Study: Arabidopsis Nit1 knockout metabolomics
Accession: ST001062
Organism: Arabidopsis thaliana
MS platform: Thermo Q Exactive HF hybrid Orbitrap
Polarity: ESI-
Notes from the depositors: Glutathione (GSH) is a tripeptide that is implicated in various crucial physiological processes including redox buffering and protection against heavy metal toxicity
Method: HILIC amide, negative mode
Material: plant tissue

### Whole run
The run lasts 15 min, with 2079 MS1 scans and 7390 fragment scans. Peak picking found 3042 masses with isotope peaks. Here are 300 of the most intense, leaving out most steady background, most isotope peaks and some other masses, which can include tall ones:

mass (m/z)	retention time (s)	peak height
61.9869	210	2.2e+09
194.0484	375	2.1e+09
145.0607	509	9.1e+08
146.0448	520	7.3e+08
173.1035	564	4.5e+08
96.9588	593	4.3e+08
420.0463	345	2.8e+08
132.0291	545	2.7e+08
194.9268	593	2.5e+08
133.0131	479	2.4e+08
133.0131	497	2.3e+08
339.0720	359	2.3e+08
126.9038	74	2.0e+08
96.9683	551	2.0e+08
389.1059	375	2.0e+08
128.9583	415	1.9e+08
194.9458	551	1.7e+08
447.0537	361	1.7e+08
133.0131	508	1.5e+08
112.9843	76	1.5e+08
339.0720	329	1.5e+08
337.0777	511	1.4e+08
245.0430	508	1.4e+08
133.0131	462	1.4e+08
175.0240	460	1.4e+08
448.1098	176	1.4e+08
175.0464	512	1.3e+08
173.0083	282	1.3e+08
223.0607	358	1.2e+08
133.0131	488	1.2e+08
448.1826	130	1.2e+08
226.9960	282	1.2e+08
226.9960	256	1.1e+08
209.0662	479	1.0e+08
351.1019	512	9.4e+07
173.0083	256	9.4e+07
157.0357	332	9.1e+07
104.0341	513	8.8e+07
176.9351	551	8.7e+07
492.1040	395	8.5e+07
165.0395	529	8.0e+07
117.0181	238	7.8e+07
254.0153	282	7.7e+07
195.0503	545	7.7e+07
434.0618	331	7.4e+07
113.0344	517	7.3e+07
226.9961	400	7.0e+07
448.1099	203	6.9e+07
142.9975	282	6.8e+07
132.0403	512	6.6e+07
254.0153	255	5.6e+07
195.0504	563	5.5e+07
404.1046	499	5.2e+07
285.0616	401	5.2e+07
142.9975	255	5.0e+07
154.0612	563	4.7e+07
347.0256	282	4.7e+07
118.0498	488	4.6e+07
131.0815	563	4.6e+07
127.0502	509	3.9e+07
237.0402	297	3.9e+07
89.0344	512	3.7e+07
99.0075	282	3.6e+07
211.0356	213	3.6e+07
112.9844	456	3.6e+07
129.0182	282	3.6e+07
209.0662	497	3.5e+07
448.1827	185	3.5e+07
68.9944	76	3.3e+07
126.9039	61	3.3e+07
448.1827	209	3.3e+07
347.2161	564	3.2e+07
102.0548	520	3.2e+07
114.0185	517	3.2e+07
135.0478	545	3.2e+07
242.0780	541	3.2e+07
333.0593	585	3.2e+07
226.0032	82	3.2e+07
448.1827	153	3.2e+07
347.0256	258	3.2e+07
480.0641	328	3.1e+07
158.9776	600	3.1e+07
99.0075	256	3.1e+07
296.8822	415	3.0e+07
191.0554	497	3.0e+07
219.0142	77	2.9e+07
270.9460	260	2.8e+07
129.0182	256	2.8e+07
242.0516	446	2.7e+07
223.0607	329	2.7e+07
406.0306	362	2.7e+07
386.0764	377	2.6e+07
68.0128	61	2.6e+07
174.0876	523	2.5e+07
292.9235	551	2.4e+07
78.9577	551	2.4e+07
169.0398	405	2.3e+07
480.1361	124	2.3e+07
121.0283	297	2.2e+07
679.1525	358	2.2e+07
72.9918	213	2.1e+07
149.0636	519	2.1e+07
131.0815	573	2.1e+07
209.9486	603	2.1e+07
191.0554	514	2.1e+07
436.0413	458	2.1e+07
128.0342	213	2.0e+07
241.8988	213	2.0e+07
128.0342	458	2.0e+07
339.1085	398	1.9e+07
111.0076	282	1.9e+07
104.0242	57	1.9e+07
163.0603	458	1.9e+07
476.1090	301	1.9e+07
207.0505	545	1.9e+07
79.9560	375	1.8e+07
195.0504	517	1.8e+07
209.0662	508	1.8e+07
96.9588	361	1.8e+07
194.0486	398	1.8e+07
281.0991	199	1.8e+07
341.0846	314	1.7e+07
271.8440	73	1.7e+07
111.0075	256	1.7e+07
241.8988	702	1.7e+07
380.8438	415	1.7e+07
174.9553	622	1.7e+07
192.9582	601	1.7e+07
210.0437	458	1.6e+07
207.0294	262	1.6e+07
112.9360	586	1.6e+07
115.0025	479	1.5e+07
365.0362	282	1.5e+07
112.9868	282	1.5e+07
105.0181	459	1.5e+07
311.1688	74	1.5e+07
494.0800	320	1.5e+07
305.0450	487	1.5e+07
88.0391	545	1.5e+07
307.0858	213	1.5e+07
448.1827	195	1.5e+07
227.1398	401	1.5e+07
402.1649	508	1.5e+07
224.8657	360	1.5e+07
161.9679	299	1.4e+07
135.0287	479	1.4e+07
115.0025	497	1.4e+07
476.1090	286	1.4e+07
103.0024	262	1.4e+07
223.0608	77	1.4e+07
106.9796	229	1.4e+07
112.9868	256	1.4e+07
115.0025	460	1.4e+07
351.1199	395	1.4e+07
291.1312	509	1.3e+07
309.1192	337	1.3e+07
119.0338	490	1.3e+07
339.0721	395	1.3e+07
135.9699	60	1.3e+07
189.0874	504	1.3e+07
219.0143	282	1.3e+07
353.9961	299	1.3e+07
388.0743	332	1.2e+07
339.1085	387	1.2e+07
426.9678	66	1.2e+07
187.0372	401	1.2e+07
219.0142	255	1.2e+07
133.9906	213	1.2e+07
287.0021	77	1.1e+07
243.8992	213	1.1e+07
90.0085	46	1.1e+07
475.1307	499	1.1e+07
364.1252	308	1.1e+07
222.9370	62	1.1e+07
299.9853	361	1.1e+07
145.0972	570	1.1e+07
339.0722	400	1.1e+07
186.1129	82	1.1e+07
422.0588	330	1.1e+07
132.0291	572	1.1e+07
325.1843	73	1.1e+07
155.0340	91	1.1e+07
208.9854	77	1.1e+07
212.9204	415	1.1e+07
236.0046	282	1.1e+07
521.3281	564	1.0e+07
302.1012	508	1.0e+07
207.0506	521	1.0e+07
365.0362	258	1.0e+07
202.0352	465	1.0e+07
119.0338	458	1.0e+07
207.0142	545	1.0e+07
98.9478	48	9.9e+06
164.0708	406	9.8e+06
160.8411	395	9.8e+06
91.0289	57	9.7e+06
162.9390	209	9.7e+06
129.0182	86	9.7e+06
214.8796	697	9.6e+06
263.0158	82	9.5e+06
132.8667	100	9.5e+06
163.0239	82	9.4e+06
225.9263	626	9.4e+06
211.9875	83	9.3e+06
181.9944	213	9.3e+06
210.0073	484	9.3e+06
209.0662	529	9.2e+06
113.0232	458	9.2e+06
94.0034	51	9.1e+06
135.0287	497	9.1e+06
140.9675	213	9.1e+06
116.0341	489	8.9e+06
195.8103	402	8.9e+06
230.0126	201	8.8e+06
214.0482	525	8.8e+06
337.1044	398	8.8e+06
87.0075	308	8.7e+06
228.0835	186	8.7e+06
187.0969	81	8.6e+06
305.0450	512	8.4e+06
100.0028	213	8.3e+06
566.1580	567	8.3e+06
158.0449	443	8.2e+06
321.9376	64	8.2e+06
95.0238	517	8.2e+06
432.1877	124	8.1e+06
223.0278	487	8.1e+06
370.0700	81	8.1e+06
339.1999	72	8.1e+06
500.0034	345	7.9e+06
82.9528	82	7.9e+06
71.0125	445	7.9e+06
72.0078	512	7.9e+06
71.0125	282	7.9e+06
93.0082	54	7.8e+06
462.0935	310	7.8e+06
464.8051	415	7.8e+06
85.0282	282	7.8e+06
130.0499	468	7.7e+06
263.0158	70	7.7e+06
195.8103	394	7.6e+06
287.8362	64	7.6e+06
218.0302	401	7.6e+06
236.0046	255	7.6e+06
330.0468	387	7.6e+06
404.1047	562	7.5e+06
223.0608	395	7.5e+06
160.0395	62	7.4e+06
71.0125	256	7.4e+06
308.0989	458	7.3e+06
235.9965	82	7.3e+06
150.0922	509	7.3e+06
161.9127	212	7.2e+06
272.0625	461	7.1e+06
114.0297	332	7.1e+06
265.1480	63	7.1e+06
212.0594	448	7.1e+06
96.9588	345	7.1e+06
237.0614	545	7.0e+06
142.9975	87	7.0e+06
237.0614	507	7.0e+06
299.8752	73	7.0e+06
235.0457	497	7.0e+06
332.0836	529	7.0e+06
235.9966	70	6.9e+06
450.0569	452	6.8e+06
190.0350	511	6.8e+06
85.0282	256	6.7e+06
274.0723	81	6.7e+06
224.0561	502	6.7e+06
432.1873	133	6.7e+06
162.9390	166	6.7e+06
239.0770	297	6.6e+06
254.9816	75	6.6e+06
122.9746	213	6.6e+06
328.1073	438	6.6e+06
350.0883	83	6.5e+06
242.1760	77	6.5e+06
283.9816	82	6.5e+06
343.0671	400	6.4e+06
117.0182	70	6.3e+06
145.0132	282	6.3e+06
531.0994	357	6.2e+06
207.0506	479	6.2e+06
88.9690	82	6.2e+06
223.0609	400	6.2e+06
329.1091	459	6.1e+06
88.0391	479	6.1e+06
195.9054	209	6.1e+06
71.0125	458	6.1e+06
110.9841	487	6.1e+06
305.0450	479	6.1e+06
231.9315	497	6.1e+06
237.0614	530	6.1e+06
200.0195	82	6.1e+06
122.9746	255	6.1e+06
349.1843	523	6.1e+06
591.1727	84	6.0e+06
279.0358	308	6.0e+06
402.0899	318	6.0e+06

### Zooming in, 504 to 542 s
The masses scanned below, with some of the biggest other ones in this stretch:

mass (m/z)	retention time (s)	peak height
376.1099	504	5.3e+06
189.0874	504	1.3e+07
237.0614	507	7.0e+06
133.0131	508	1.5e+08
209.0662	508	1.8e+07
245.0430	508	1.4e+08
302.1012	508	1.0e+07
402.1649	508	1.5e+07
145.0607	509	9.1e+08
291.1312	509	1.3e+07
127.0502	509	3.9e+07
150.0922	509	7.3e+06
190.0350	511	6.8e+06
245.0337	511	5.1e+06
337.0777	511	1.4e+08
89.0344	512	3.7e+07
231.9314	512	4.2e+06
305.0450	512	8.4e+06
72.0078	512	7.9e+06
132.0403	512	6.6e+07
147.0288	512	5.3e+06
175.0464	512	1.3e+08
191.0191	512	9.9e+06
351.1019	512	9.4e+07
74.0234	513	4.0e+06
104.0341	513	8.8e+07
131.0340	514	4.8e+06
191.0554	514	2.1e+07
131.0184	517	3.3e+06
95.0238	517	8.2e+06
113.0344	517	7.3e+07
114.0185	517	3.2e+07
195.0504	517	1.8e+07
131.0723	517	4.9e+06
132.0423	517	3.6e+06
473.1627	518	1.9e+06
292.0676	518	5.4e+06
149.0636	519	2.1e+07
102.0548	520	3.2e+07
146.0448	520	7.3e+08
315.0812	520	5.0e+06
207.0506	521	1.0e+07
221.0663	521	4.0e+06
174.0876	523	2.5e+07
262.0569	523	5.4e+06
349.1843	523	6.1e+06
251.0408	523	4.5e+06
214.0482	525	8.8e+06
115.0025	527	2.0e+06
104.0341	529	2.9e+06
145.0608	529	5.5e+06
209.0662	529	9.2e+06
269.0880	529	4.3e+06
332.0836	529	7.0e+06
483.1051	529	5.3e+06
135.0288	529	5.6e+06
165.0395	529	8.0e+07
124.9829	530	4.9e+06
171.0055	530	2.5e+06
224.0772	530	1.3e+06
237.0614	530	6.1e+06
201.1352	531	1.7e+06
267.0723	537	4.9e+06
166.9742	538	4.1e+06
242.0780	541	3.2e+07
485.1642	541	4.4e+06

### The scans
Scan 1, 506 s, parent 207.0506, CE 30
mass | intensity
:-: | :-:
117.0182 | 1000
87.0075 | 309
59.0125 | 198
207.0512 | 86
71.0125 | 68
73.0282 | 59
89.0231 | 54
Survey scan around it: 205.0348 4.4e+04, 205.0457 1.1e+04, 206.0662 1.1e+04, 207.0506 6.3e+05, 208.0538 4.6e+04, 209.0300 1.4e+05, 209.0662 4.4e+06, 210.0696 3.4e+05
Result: Composition C7H11O7-; not identified further. (p = 1.00).
Peak formulas, by exact mass: 59.0125 C2H3O2-; 71.0125 C3H3O2-; 73.0282 C3H5O2-; 87.0075 C3H3O3-; 89.0231 C3H5O3-; 117.0182 C4H5O4- loss of C3H6O3; 207.0512 precursor

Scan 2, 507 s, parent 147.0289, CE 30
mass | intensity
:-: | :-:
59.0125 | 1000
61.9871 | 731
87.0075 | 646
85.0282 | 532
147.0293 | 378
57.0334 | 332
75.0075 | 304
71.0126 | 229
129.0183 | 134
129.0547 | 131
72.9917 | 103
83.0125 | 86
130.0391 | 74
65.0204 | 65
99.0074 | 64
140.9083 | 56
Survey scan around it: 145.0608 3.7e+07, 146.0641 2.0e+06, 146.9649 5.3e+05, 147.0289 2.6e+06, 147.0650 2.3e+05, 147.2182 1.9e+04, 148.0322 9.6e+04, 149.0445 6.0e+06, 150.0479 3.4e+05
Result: Composition C5H7O5-; not identified further. (p = 1.00).
Peak formulas, by exact mass: 57.0334 C3H5O- loss of C2H2O4; 59.0125 C2H3O2- loss of C3H4O3; 71.0126 C3H3O2- loss of C2H4O3; 72.9917 C2HO3- loss of C3H6O2; 75.0075 C2H3O3- loss of C3H4O2; 83.0125 C4H3O2- loss of CH2O2 + H2O; 85.0282 C4H5O2- loss of CH2O3; 87.0075 C3H3O3- loss of C2H4O2; 99.0074 C4H3O3- loss of CH4O2; 129.0183 C5H5O4- loss of H2O; 147.0293 precursor

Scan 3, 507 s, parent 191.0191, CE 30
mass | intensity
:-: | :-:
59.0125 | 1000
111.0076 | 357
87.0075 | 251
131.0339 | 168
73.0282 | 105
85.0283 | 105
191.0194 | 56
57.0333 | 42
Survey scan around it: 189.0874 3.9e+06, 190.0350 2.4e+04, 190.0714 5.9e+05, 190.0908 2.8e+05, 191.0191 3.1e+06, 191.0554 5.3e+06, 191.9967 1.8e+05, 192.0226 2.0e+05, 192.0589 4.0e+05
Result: Likely formula C6H8O7 ([M-H]-, ion C6H7O7-). (p = 0.99).
Peak formulas, by exact mass: 57.0333 C3H5O-; 59.0125 C2H3O2-; 73.0282 C3H5O2-; 85.0283 C4H5O2-; 87.0075 C3H3O3-; 111.0076 C5H3O3- loss of CH4O4; 191.0194 precursor
Possible structures for C6H8O7 [M-H]- (probability): Citric acid, O=C(O)CC(O)(CC(=O)O)C(=O)O 0.44; Isocitric acid, O=C(O)CC(C(=O)O)C(O)C(=O)O 0.08; 2,3,4,5-tetrahydroxy-6-oxohex-2-enoic acid, O=CC(O)C(O)C(O)=C(O)C(=O)O 0.07; not listed 0.41

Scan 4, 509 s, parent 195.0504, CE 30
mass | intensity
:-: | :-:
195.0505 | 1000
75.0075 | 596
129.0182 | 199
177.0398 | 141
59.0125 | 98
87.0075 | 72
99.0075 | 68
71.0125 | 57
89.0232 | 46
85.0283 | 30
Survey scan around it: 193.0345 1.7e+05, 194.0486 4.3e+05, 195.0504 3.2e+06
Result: [M-H]- of C6H12O7. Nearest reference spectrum Gluconic acid, O=C(O)C(O)C(O)C(O)C(O)CO; the fit is partial, so an isomer is as likely.
Peak formulas, by exact mass: 59.0125 C2H3O2-; 71.0125 C3H3O2-; 75.0075 C2H3O3-; 85.0283 C4H5O2-; 87.0075 C3H3O3-; 89.0232 C3H5O3-; 99.0075 C4H3O3-; 129.0182 C5H5O4-; 177.0398 C6H9O6- loss of H2O; 195.0505 precursor

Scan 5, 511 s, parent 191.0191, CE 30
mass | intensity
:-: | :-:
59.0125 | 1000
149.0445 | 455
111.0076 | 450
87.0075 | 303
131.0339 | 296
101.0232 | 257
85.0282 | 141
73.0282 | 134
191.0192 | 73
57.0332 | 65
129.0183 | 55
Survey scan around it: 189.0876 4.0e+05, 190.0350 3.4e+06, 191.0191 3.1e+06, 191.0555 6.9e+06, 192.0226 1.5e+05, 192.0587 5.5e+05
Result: Likely formula C6H8O7 ([M-H]-, ion C6H7O7-). (p = 0.98).
Peak formulas, by exact mass: 57.0332 C3H5O-; 59.0125 C2H3O2-; 73.0282 C3H5O2-; 85.0282 C4H5O2-; 87.0075 C3H3O3-; 101.0232 C4H5O3- loss of C2H2O4; 111.0076 C5H3O3- loss of CH4O4; 129.0183 C5H5O4- loss of CH2O3; 191.0192 precursor
Possible structures for C6H8O7 [M-H]- (probability): Citric acid, O=C(O)CC(O)(CC(=O)O)C(=O)O 0.43; Isocitric acid, O=C(O)CC(C(=O)O)C(O)C(=O)O 0.08; 2,3,4,5-tetrahydroxy-6-oxohex-2-enoic acid, O=CC(O)C(O)C(O)=C(O)C(=O)O 0.07; not listed 0.42

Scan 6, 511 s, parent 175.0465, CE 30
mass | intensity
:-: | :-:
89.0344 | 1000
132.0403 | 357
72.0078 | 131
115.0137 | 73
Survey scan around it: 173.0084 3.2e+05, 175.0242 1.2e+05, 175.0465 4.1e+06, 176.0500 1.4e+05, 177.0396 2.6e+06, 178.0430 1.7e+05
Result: C4H8N4O4, seen as [M-H]-; assigned to Allantoic acid, NC(=O)NC(NC(N)=O)C(=O)O. (p = 0.91).
Peak formulas, by exact mass: 72.0078 C2H2NO2-; 89.0344 C2H5N2O2- loss of C2H2N2O2; 115.0137 C3H3N2O3- loss of CH4N2O; 132.0403 C3H6N3O3- loss of HNCO
Possible structures for C4H8N4O4 [M-H]- (probability): Allantoic acid, NC(=O)NC(NC(N)=O)C(=O)O 0.91; not listed 0.09

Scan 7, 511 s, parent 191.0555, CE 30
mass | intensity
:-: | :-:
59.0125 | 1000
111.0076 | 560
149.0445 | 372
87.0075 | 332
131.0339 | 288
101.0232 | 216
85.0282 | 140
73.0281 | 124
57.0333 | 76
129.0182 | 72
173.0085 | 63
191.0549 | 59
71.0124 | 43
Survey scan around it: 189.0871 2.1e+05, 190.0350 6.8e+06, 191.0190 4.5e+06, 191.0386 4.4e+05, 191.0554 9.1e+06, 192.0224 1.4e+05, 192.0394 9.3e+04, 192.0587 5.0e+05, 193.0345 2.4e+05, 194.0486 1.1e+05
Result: Composition C7H11O6-; not identified further. (p = 0.99).
Peak formulas, by exact mass: 57.0333 C3H5O-; 59.0125 C2H3O2-; 71.0124 C3H3O2-; 73.0281 C3H5O2-; 85.0282 C4H5O2-; 87.0075 C3H3O3-; 101.0232 C4H5O3- loss of C3H6O3; 111.0076 C5H3O3-; 129.0182 C5H5O4- loss of C2H6O2; 131.0339 C5H7O4- loss of C2H4O2; 149.0445 C5H9O5- loss of C2H2O; 191.0549 precursor

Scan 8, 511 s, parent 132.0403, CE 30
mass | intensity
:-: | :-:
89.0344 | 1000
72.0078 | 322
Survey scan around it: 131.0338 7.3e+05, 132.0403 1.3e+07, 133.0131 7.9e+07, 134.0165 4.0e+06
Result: Appears at about the same time as scan 6, whose fragments include this mass, so it may be a piece broken off in the ion source. Without that clue: Likely formula C3H7N3O3 ([M-H]-, ion C3H6N3O3-). A better scan would help confirm this. (p = 0.79).
Peak formulas, by exact mass: 72.0078 C2H2NO2- loss of CH4N2O; 89.0344 C2H5N2O2- loss of HNCO
Possible structures for C3H7N3O3 [M-H]- (probability): 2-ureidoglycine, NC(=O)NC(N)C(=O)O 0.12; 2-(carbamoylamino)-2-hydroxyacetamide, NC(=O)NC(O)C(N)=O 0.06; 2-(2-carbamoylhydrazinyl)acetic acid, NC(=O)NNCC(=O)O 0.04; N-(Carboxyaminomethyl)urea, NC(=O)NCNC(=O)O 0.03; not listed 0.75

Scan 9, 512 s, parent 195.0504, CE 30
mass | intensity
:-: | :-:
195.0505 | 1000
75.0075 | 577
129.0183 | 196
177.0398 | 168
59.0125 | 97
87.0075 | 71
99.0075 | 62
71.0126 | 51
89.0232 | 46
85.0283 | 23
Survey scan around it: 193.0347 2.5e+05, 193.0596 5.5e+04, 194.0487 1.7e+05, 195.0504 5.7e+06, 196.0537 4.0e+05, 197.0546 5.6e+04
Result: Tentative: Gluconic acid (C6H12O7, [M-H]-), O=C(O)C(O)C(O)C(O)C(O)CO, or a close isomer.
Peak formulas, by exact mass: 59.0125 C2H3O2-; 71.0126 C3H3O2-; 75.0075 C2H3O3-; 85.0283 C4H5O2-; 87.0075 C3H3O3-; 89.0232 C3H5O3-; 99.0075 C4H3O3-; 129.0183 C5H5O4-; 177.0398 C6H9O6- loss of H2O; 195.0505 precursor

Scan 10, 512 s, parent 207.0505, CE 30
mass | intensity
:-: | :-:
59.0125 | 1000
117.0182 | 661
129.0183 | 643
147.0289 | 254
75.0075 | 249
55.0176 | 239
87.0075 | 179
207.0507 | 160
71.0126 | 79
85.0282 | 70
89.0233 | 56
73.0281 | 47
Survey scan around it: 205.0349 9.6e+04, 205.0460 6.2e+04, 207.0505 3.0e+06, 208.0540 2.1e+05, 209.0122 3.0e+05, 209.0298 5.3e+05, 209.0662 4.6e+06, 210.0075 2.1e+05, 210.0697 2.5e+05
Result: Composition C7H11O7-; not identified further. (p = 0.99).
Peak formulas, by exact mass: 55.0176 C3H3O-; 59.0125 C2H3O2-; 71.0126 C3H3O2-; 73.0281 C3H5O2-; 75.0075 C2H3O3-; 85.0282 C4H5O2-; 87.0075 C3H3O3-; 89.0233 C3H5O3-; 117.0182 C4H5O4- loss of C3H6O3; 129.0183 C5H5O4- loss of C2H6O3; 147.0289 C5H7O5- loss of C2H4O2; 207.0507 precursor

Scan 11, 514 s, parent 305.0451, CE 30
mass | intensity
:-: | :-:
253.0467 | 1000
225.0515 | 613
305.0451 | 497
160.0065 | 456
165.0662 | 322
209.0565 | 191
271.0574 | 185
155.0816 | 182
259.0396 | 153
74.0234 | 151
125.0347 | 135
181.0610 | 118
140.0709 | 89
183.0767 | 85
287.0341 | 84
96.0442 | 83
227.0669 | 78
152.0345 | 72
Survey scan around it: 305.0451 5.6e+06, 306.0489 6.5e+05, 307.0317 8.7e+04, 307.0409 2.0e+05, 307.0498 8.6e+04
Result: Ion formula probably C10H13N2O7S-.

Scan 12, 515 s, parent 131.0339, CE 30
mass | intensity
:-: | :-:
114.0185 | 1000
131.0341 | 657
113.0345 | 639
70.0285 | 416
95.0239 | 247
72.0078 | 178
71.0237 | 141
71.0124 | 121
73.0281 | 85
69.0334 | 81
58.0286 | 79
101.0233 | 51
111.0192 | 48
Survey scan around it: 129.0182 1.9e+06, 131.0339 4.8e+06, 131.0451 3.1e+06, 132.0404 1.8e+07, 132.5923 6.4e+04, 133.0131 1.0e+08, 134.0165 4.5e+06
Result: Ion formula probably C5H7O4-. Some main peaks are unassigned, so the spectrum may be mixed.

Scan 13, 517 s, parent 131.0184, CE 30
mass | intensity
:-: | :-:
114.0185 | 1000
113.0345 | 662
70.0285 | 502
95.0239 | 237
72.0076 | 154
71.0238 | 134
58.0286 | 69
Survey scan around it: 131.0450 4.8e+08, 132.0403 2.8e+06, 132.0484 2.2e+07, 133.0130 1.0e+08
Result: No annotation. The spectrum may be mixed.

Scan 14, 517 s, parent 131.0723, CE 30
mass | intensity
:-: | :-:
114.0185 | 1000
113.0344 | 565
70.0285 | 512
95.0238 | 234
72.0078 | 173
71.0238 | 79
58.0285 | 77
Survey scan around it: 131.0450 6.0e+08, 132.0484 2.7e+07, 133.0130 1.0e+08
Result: Not annotated. The spectrum may be mixed.

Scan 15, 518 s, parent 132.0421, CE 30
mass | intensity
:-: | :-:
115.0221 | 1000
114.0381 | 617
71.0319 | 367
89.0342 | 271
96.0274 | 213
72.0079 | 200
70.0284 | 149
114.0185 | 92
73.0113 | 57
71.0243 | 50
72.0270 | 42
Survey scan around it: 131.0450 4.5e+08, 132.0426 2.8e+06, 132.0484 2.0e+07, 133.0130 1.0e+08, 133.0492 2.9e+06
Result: Low-mass fragments fit 72.0079 C2H2NO2-, 70.0284 C3H4NO-. The spectrum may be mixed.

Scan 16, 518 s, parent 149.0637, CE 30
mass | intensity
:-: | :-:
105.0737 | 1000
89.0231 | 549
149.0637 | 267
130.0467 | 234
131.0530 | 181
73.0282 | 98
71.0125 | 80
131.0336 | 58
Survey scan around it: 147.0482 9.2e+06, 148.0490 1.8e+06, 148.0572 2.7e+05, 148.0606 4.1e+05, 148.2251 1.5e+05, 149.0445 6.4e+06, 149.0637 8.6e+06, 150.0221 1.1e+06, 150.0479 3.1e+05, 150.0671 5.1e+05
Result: Losses from the precursor: H2O to 131.0530, CO2 to 105.0737. Low-mass fragments fit 73.0282 C3H5O2-.

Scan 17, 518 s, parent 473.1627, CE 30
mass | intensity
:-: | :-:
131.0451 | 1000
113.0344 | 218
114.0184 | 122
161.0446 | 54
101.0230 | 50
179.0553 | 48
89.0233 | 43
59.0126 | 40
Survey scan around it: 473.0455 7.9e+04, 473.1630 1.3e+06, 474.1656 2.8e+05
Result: Low-mass fragments fit 114.0184 C4H4NO3-.

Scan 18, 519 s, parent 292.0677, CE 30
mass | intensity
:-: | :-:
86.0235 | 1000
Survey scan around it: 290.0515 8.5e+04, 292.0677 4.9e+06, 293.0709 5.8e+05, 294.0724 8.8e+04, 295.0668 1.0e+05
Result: Ion formula probably C10H14NO9-. (p = 0.84).
Peak formulas, by exact mass: 86.0235 C3H4NO2-

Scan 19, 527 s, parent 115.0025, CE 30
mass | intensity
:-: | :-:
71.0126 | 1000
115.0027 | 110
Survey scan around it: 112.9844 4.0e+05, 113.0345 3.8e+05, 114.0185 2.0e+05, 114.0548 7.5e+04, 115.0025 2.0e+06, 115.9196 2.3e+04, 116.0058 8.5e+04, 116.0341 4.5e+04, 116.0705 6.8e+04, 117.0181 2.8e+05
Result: Likely formula C4H4O4 ([M-H]-, ion C4H3O4-). A better scan would help confirm this. (p = 0.82).
Peak formulas, by exact mass: 71.0126 C3H3O2- loss of CO2; 115.0027 precursor
Possible structures for C4H4O4 [M-H]- (probability): Fumaric acid, O=C(O)C=CC(=O)O 0.33; 2-oxooxetane-3-carboxylic acid, O=C(O)C1COC1=O 0.04; 3-hydroxy-4-oxobut-2-enoic acid, O=CC(O)=CC(=O)O 0.03; not listed 0.60

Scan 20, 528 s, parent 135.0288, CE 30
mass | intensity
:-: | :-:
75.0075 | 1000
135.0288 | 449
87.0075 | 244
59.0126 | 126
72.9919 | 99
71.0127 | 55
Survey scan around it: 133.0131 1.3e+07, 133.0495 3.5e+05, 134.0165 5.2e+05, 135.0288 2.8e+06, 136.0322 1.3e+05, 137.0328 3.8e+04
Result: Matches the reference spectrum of Threonic acid. Formula C4H8O5, ion [M-H]-, structure O=C(O)C(O)C(O)CO.
Peak formulas, by exact mass: 59.0126 C2H3O2- acetate or sugar cross-ring ion; 71.0127 C3H3O2- loss of CH2O2 + H2O; 72.9919 C2HO3- loss of C2H6O2; 75.0075 C2H3O3- loss of C2H4O2; 87.0075 C3H3O3- loss of CH4O2; 135.0288 precursor

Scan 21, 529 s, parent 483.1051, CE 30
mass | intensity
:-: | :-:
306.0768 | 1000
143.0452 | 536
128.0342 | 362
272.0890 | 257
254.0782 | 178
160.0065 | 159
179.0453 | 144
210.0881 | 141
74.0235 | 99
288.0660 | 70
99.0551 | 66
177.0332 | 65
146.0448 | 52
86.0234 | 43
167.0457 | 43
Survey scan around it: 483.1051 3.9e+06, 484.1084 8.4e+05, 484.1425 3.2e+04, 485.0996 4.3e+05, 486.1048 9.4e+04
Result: Ion formula probably C16H27N4O7S3-. (p = 0.57).
Peak formulas, by exact mass: 74.0235 C2H4NO2-; 86.0234 C3H4NO2-; 99.0551 C4H7N2O-; 128.0342 C5H6NO3-; 143.0452 C5H7N2O3-; 146.0448 C5H8NO4-; 160.0065 C5H6NO3S-; 167.0457 C7H7N2O3-; 179.0453 C8H7N2O3-
Possible structures for C16H28N4O7S3 [M-H]- (probability): Sulforaphane-glutathione, C[S+]([O-])CCCCN=C(S)SCC(NC(=O)CCC(N)C(=O)O)C(=O)NCC(=O)O 0.49; not listed 0.51

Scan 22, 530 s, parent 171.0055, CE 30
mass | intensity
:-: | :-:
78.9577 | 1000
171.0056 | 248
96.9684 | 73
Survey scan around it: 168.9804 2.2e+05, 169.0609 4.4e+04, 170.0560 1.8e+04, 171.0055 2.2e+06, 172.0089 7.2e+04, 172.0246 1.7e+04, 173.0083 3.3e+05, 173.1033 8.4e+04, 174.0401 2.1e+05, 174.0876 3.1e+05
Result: Comes out with scan 20, and the two masses fit one molecule, C4H8O5, as [M-H]- there and [M+Cl]- here. Without that clue: [M-H]- of C3H9O6P; best candidate, uncertain: Glycerol 3-phosphate, O=P(O)(O)OCC(O)CO. (p = 0.53).
Peak formulas, by exact mass: 78.9577 O3P- loss of C3H8O3; 96.9684 H2O4P- loss of C3H6O2; 171.0056 precursor
Possible structures for C3H9O6P [M-H]- (probability): Glycerol 3-phosphate, O=P(O)(O)OCC(O)CO 0.53; Glycerol 2-phosphate, O=P(O)(O)OC(CO)CO 0.23; not listed 0.24

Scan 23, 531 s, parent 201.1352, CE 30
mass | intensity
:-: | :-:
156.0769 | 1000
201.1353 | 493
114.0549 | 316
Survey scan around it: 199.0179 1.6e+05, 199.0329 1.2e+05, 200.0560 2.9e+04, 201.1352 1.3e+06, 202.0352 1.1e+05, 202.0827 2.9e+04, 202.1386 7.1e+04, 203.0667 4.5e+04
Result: Likely formula C8H18N4O2 ([M-H]-, ion C8H17N4O2-). (p = 1.00).
Peak formulas, by exact mass: 114.0549 C5H8NO2- loss of C3H9N3; 156.0769 C6H10N3O2- loss of C2H7N; 201.1353 precursor
Possible structures for C8H18N4O2 [M-H]- (probability): N,N-dimethylarginine, [H]N=C(NCCCC(N)C(=O)O)N(C)C 0.14; not listed 0.86

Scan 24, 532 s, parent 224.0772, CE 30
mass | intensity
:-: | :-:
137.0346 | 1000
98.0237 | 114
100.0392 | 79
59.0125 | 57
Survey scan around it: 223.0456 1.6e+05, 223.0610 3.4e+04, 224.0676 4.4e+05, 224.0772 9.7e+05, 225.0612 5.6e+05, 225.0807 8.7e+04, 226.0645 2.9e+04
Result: [M+HCOO]- of C6H13NO5; best candidate, uncertain: 2-amino-3,4,5,6-tetrahydroxyhexanal, NC(C=O)C(O)C(O)C(O)CO. Some main peaks are unassigned, so the spectrum may be mixed.

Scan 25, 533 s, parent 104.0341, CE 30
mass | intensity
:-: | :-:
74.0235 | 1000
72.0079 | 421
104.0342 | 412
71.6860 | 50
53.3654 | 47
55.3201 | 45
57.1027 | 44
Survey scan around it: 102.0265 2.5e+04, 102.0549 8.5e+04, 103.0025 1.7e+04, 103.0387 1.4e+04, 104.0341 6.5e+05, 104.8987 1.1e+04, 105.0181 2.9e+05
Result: Likely formula C3H7NO3 ([M-H]-, ion C3H6NO3-). (p = 0.91).
Peak formulas, by exact mass: 72.0079 C2H2NO2- loss of CH4O; 74.0235 C2H4NO2- loss of CH2O; 104.0342 precursor
Possible structures for C3H7NO3 [M-H]- (probability): SERINE, NC(CO)C(=O)O 0.34; 2,3-dihydroxypropanamide, NC(=O)C(O)CO 0.13; not listed 0.53

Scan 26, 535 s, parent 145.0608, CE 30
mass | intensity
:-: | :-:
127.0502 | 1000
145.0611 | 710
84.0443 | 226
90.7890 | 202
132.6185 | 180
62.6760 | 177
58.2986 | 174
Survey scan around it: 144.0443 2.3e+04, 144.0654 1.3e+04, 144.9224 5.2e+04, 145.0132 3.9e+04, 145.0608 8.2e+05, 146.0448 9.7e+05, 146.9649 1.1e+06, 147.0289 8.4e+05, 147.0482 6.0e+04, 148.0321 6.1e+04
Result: Composition C5H9N2O3-; not identified further. (p = 0.92).
Peak formulas, by exact mass: 84.0443 C4H6NO- loss of CH3NO2; 127.0502 C5H7N2O2- loss of H2O; 145.0611 precursor

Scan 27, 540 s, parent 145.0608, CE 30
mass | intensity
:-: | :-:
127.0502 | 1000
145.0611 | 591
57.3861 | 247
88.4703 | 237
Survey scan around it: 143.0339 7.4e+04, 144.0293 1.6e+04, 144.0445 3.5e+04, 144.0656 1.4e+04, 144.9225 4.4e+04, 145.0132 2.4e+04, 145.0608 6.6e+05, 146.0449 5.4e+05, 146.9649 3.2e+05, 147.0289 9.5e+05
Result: Composition C5H9N2O3-; not identified further. A better scan would help confirm this. (p = 0.98).
Peak formulas, by exact mass: 127.0502 C5H7N2O2- loss of H2O; 145.0611 precursor

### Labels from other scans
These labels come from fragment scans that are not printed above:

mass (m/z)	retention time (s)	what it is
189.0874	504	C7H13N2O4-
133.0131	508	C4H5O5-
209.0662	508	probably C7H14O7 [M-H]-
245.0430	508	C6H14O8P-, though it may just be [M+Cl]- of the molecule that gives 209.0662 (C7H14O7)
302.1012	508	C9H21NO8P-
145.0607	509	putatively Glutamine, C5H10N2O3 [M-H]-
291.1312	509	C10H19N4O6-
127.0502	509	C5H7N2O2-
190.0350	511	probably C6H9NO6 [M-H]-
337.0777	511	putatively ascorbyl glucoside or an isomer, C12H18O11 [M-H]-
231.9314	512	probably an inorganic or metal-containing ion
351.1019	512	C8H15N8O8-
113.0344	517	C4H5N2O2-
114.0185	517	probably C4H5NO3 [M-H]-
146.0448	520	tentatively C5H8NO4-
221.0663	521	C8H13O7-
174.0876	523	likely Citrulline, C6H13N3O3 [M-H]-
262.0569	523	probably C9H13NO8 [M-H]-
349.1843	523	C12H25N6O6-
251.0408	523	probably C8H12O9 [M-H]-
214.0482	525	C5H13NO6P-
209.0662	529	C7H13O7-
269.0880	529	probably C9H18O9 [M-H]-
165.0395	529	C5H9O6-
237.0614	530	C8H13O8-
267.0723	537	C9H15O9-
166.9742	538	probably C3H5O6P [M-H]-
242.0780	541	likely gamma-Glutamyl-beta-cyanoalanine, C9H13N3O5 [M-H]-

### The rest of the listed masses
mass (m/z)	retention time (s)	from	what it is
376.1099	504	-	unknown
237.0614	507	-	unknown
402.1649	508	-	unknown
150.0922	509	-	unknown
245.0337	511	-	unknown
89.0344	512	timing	probably an in-source fragment of the molecule that gives 175.0464 (Allantoic acid)
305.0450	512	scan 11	tentatively C10H13N2O7S-
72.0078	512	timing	probably an in-source fragment of the molecule that gives 175.0464 (Allantoic acid)
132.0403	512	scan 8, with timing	C3H6N3O3-, probably an in-source fragment of the molecule that gives 175.0464 (Allantoic acid)
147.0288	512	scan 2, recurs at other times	C5H7O5- (perhaps background, or a peak's tail)
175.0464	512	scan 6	Allantoic acid, C4H8N4O4 [M-H]-
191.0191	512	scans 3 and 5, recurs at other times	probably C6H8O7 [M-H]- (perhaps background, or a peak's tail)
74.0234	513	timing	probably an in-source fragment of the molecule that gives 305.0450 (tentatively C10H13N2O7S-)
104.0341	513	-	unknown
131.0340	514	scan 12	tentatively C5H7O4- (the spectrum may be mixed)
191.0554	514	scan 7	C7H11O6-
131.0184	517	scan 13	unknown
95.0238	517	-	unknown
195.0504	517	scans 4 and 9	tentatively Gluconic acid or an isomer, C6H12O7 [M-H]-
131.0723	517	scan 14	unknown
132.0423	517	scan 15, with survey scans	probably an isotope peak of 131.0450
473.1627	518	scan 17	unknown
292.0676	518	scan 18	tentatively C10H14NO9-
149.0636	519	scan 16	unknown
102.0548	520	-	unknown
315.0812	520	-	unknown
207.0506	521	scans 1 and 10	C7H11O7-
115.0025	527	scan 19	probably C4H4O4 [M-H]-
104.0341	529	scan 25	probably C3H7NO3 [M-H]-
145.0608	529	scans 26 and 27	C5H9N2O3-
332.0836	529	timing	probably [M+NO3]- of the molecule that gives 269.0880 (C9H18O9)
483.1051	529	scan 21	tentatively C16H27N4O7S3-
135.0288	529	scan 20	putatively Threonic acid, C4H8O5 [M-H]-
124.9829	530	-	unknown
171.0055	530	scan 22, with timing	tentatively Glycerol 3-phosphate, C3H9O6P [M-H]-, though it may just be [M+Cl]- of the molecule that gives 135.0288 (putatively Threonic acid)
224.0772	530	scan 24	tentatively 2-amino-3,4,5,6-tetrahydroxyhexanal, C6H13NO5 [M+HCOO]- (the spectrum may be mixed)
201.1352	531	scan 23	probably C8H18N4O2 [M-H]-
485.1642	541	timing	probably [2M-H]- of the molecule that gives 242.0780 (likely gamma-Glutamyl-beta-cyanoalanine)

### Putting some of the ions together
- At 512 s, 4 masses probably come from one molecule, Allantoic acid (C4H8N4O4): 175.0464 [M-H]-, 72.0078 fragment, 89.0344 fragment and 132.0403 fragment.
- At 529 s, 2 masses probably come from one molecule, C9H18O9: 269.0880 [M-H]- and 332.0836 [M+NO3]-.
- At 541 s, 2 masses probably come from one molecule, likely gamma-Glutamyl-beta-cyanoalanine (C9H13N3O5): 242.0780 [M-H]- and 485.1642 [2M-H]-.